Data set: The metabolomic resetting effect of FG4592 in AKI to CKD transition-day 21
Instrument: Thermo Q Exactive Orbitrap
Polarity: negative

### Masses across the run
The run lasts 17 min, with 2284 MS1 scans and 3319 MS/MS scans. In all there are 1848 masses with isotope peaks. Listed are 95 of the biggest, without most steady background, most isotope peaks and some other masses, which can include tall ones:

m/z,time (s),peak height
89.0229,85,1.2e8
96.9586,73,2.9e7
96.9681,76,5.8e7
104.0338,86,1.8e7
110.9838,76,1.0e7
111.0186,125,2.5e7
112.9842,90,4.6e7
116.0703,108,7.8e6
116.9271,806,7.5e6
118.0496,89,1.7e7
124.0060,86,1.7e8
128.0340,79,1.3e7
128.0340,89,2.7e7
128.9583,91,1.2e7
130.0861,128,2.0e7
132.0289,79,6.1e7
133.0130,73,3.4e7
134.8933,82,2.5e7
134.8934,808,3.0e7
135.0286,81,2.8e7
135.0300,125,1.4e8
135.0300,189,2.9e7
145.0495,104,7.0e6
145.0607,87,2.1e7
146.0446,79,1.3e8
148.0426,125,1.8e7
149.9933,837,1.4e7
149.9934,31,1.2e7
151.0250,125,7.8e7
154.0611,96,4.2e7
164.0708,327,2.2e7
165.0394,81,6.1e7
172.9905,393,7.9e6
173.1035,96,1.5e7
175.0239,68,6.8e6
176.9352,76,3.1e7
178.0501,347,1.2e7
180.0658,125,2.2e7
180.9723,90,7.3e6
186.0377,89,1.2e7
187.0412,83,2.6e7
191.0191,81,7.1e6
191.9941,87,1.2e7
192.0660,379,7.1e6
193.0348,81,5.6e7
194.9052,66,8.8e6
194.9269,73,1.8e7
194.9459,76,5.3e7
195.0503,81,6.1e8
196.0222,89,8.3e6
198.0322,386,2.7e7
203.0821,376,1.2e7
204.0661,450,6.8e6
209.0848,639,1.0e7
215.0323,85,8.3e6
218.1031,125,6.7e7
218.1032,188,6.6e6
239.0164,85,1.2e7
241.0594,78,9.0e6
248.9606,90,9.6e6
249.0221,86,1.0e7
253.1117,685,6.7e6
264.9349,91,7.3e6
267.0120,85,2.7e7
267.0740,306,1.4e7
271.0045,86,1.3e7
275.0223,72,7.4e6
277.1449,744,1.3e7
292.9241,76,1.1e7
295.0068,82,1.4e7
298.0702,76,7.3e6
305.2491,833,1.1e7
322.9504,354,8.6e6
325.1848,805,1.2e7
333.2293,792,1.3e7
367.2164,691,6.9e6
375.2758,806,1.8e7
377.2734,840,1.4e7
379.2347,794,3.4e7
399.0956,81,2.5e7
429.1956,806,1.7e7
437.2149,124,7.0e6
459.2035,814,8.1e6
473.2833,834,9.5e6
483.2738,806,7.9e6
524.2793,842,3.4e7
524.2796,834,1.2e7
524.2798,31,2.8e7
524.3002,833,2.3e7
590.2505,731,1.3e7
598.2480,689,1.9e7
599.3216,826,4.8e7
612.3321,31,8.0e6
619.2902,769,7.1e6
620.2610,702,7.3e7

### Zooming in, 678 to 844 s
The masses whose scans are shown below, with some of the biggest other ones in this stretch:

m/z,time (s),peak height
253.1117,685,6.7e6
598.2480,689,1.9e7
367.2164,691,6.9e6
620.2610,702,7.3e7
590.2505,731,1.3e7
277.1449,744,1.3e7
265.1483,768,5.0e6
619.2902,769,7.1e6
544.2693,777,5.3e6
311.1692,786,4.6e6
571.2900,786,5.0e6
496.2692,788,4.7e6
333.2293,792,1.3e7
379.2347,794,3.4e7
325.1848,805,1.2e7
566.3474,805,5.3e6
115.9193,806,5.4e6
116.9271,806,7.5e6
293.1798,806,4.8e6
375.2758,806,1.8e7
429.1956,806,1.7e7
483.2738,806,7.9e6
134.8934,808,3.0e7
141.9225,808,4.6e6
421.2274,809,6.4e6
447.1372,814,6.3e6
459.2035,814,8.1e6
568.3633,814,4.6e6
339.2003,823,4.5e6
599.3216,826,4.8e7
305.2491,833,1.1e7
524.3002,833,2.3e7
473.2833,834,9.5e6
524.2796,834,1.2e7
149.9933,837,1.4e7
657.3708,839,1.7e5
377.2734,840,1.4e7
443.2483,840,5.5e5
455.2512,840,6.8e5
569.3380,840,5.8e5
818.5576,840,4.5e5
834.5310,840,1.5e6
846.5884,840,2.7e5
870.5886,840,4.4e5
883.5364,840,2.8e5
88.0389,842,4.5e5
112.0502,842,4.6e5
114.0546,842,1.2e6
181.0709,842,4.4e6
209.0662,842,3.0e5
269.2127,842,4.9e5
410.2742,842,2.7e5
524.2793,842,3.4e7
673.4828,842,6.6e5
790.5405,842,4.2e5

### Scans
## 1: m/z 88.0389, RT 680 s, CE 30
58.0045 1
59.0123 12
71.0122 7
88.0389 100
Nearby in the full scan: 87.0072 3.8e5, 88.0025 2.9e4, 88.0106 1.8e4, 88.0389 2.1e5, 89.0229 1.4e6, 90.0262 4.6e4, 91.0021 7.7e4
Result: Likely Alanine, CC(N)C(=O)O (C3H7NO2, [M-H]-). Likely class: Carboxylic acids and derivatives.
Peaks:
59.0123 = C2H3O2- acetate or sugar cross-ring ion
71.0122 = C3H3O2- (NH3 lost)
88.0389 = precursor
Ranked candidates for C3H7NO2 [M-H]-:
Alanine, CC(N)C(=O)O, p=81%
beta-Alanine, NCCC(=O)O, p=6%
something else, p=13%

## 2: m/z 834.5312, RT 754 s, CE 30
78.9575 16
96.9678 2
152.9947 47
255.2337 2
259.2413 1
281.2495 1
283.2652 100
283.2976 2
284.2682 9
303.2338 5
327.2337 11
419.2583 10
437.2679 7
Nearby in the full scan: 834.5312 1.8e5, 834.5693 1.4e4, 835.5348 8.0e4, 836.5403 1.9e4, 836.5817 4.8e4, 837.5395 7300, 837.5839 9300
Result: Composition C46H77NO10P-; not identified further.

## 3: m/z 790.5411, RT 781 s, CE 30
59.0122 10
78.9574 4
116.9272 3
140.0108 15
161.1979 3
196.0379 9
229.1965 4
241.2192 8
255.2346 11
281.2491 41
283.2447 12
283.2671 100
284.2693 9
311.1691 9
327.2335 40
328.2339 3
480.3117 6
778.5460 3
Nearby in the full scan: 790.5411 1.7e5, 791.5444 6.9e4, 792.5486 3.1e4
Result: Composition C45H77NO8P-; not identified further.

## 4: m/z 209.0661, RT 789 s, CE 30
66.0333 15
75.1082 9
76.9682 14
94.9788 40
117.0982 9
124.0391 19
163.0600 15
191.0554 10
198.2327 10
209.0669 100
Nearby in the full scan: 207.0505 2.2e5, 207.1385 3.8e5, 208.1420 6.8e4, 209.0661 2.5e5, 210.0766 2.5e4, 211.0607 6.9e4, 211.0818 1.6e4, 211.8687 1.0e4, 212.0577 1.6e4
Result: Ion formula probably C7H13O7-. This ion alone may not settle the call.

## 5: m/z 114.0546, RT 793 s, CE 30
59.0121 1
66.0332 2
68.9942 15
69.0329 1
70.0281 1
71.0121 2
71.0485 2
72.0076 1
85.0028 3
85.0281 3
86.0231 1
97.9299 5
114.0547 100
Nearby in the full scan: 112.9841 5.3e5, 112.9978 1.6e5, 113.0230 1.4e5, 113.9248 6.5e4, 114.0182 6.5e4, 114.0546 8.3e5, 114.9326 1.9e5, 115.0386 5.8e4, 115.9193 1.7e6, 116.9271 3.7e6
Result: Composition C5H8NO2-; not identified further.

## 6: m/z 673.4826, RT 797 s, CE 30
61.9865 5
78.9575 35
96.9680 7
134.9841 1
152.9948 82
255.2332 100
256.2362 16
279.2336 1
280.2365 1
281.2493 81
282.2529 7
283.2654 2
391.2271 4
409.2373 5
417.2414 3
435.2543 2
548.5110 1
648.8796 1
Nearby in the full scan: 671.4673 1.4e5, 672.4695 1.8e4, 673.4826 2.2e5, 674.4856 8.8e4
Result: The fragments point to phosphatidic acid: PA 16:0_18:1, C37H71O8P, [M-H]-.
Peaks:
78.9575 = O3P-
96.9680 = H2O4P-
152.9948 = C3H6O5P-
255.2332 = C16H31O2-

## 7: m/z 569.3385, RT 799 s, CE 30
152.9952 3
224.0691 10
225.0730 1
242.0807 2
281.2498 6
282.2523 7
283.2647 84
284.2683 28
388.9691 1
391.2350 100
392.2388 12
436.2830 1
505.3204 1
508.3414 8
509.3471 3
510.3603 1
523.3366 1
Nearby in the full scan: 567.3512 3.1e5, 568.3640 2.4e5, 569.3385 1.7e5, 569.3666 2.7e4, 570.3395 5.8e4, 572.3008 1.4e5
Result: Ranked ion formulas (unconfirmed): C27H55O8P2- 0.23. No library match.

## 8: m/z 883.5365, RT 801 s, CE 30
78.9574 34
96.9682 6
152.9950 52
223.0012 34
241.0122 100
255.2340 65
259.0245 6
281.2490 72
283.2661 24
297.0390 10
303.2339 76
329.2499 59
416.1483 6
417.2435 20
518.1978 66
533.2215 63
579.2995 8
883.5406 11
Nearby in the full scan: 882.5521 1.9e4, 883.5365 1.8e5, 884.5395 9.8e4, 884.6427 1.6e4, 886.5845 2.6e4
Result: Level 3: PI 38:5 | C47H81O13P | [M-H]-. Only the total of carbons and double bonds is known.
Peaks:
78.9574 = O3P-
96.9682 = H2O4P-
152.9950 = C3H6O5P-
259.0245 = C13H7O6-
281.2490 = C18H33O2-
297.0390 = C16H9O6-

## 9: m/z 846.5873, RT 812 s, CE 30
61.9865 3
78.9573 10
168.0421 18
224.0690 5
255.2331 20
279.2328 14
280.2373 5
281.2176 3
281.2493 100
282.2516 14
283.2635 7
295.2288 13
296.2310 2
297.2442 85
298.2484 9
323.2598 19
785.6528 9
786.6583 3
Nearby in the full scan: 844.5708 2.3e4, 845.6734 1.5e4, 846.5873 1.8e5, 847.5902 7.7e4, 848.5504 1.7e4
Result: C45H85NO11P-; most likely C44H84NO9P as [M+HCOO]-. No structure assigned. Likely class: Glycerophospholipids. This scan alone may not settle the call.
Peaks:
78.9573 = O3P-
255.2331 = C16H31O2-
279.2328 = C18H31O2-
283.2635 = C18H35O2-

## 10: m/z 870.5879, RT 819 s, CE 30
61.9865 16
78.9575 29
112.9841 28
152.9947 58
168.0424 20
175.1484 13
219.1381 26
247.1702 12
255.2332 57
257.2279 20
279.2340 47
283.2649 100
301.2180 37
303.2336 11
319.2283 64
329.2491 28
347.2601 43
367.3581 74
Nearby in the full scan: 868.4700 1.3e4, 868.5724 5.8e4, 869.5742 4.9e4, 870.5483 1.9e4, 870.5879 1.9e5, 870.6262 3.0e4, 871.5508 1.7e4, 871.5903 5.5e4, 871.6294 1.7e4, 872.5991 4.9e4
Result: Ion formula probably C47H85NO11P-.
Peaks:
78.9575 = O3P-
152.9947 = C3H6O5P-
175.1484 = C13H19-
219.1381 = C14H19O2-
247.1702 = C16H23O2-
255.2332 = C16H31O2-
257.2279 = C19H29-
329.2491 = C22H33O2-
367.3581 = C24H47O2-

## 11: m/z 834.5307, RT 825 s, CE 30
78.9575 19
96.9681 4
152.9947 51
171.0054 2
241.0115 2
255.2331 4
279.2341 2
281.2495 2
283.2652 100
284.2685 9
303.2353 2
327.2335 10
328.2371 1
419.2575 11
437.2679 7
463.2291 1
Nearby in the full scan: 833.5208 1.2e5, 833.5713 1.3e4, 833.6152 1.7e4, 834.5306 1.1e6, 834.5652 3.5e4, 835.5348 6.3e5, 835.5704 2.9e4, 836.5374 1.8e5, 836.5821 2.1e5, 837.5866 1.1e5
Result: Composition C46H77NO10P-; not identified further.

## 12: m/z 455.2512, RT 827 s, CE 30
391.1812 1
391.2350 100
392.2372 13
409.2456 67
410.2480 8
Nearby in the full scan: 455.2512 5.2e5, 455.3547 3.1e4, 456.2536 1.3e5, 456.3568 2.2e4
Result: Losses from the precursor: CH2O2 to 409.2456, CH2O2 + H2O to 391.2350. Ranked ion formulas (unconfirmed): C21H35N4O7- 0.08. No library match.

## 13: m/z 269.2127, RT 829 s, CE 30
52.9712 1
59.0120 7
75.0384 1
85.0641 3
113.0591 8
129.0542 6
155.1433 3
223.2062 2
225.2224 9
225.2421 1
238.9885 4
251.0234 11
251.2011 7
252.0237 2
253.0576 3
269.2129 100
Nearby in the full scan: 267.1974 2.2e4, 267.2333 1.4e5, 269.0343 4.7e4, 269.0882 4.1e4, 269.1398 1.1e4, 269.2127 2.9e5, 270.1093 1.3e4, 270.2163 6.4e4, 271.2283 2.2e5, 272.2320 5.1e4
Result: Losses from the precursor: H2O to 251.2011, CO2 to 225.2224, CH2O2 to 223.2062. Small ions: 59.0120 C2H3O2-. No formula scored well. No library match.

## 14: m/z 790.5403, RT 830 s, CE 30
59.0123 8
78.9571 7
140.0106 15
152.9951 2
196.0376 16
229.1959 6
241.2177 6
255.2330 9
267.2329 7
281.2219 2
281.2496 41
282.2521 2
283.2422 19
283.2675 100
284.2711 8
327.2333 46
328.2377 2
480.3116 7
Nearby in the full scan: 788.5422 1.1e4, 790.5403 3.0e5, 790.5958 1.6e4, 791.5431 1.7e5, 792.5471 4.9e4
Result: Composition C45H77NO8P-; not identified further.

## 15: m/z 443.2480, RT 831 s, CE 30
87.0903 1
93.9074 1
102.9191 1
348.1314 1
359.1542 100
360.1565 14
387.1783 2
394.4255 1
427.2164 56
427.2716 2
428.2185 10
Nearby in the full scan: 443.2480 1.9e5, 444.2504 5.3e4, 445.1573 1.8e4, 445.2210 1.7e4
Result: Ranked ion formulas (unconfirmed): C19H39O11- 0.67. If C19H39O11-: assigned ions: 427.2164 C18H35O11-, 359.1542 C13H27O11-. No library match.

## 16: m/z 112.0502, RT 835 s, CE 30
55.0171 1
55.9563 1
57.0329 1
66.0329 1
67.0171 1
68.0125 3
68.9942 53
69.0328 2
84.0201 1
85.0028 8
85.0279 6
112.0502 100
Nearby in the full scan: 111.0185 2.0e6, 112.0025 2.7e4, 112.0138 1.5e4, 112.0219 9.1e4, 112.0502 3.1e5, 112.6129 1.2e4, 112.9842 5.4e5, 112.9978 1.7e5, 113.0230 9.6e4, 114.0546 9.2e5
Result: Ion formula probably C4H6N3O-.

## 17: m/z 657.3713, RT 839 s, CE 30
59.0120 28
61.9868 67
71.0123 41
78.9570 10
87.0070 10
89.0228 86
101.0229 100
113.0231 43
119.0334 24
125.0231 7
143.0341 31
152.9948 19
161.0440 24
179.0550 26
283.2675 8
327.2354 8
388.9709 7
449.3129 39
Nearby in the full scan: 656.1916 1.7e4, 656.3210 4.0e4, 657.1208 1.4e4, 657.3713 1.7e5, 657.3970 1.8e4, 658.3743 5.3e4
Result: Small ions: 89.0228 C3H5O3-, 87.0070 C3H3O3-, 71.0123 C3H3O2-, 59.0120 C2H3O2-. Possible markers: 89.0228 (lactate). No formula scored well. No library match.

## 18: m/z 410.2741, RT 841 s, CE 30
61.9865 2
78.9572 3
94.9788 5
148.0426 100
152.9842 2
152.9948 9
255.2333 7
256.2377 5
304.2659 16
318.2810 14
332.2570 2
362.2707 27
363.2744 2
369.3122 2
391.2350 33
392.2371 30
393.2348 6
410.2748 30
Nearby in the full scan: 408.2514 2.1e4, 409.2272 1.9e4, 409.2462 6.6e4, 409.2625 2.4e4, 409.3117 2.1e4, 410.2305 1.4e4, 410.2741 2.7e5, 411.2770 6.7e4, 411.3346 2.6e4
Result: A weak lead: FA 18:2 amide of methionine, C23H41NO3S, [M-H]-.
Peaks:
94.9788 = CH3O3S-
148.0426 = C5H10NO2S-
255.2333 = C16H31O2-

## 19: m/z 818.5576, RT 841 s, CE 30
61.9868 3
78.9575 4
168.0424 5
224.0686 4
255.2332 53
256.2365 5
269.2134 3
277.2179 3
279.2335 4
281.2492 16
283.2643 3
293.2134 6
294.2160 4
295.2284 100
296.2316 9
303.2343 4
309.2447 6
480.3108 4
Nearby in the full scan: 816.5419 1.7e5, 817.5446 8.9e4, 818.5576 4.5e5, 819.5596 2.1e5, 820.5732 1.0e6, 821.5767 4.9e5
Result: A weak lead: PC 34:2;O, C42H80NO9P, [M+HCOO]-.
Peaks:
255.2332 = C16H31O2-

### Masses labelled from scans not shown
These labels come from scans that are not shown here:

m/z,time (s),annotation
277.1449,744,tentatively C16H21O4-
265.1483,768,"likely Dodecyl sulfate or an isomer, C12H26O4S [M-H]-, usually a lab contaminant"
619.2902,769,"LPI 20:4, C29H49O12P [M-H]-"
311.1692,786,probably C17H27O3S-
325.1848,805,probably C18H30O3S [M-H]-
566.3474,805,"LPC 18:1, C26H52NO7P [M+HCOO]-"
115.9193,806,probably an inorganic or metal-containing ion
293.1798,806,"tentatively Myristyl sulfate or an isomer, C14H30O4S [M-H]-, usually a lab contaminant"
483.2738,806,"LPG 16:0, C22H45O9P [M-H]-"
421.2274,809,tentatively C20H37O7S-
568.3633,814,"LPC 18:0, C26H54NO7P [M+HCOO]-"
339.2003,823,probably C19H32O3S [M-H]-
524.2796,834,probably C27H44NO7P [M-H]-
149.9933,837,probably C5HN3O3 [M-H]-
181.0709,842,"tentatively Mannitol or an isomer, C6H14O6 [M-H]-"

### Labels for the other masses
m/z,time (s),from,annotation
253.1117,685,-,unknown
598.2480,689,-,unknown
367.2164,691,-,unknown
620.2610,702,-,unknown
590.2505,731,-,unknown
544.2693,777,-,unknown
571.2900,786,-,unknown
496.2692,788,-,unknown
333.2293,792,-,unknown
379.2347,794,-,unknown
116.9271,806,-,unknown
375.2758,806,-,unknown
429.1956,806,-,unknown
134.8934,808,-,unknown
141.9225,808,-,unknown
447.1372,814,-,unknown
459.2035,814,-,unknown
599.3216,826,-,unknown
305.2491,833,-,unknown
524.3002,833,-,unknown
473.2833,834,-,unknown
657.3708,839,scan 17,unknown
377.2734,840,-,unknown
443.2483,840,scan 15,unknown
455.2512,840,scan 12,unknown
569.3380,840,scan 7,unknown
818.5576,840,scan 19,"tentatively PC 34:2;O, C42H80NO9P [M+HCOO]-"
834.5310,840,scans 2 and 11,probably C46H77NO10P-
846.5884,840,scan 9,probably C44H84NO9P [M+HCOO]-
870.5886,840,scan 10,tentatively C47H85NO11P-
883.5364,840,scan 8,"PI 38:5, C47H81O13P [M-H]-"
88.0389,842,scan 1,"likely Alanine, C3H7NO2 [M-H]-"
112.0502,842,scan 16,tentatively C4H6N3O-
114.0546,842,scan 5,probably C5H8NO2-
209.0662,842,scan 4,tentatively C7H13O7-
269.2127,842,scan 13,unknown
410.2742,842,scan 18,"tentatively FA 18:2 amide of methionine, C23H41NO3S [M-H]-"
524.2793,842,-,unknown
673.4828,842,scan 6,"PA 16:0_18:1, C37H71O8P [M-H]-"
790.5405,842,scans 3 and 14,probably C45H77NO8P-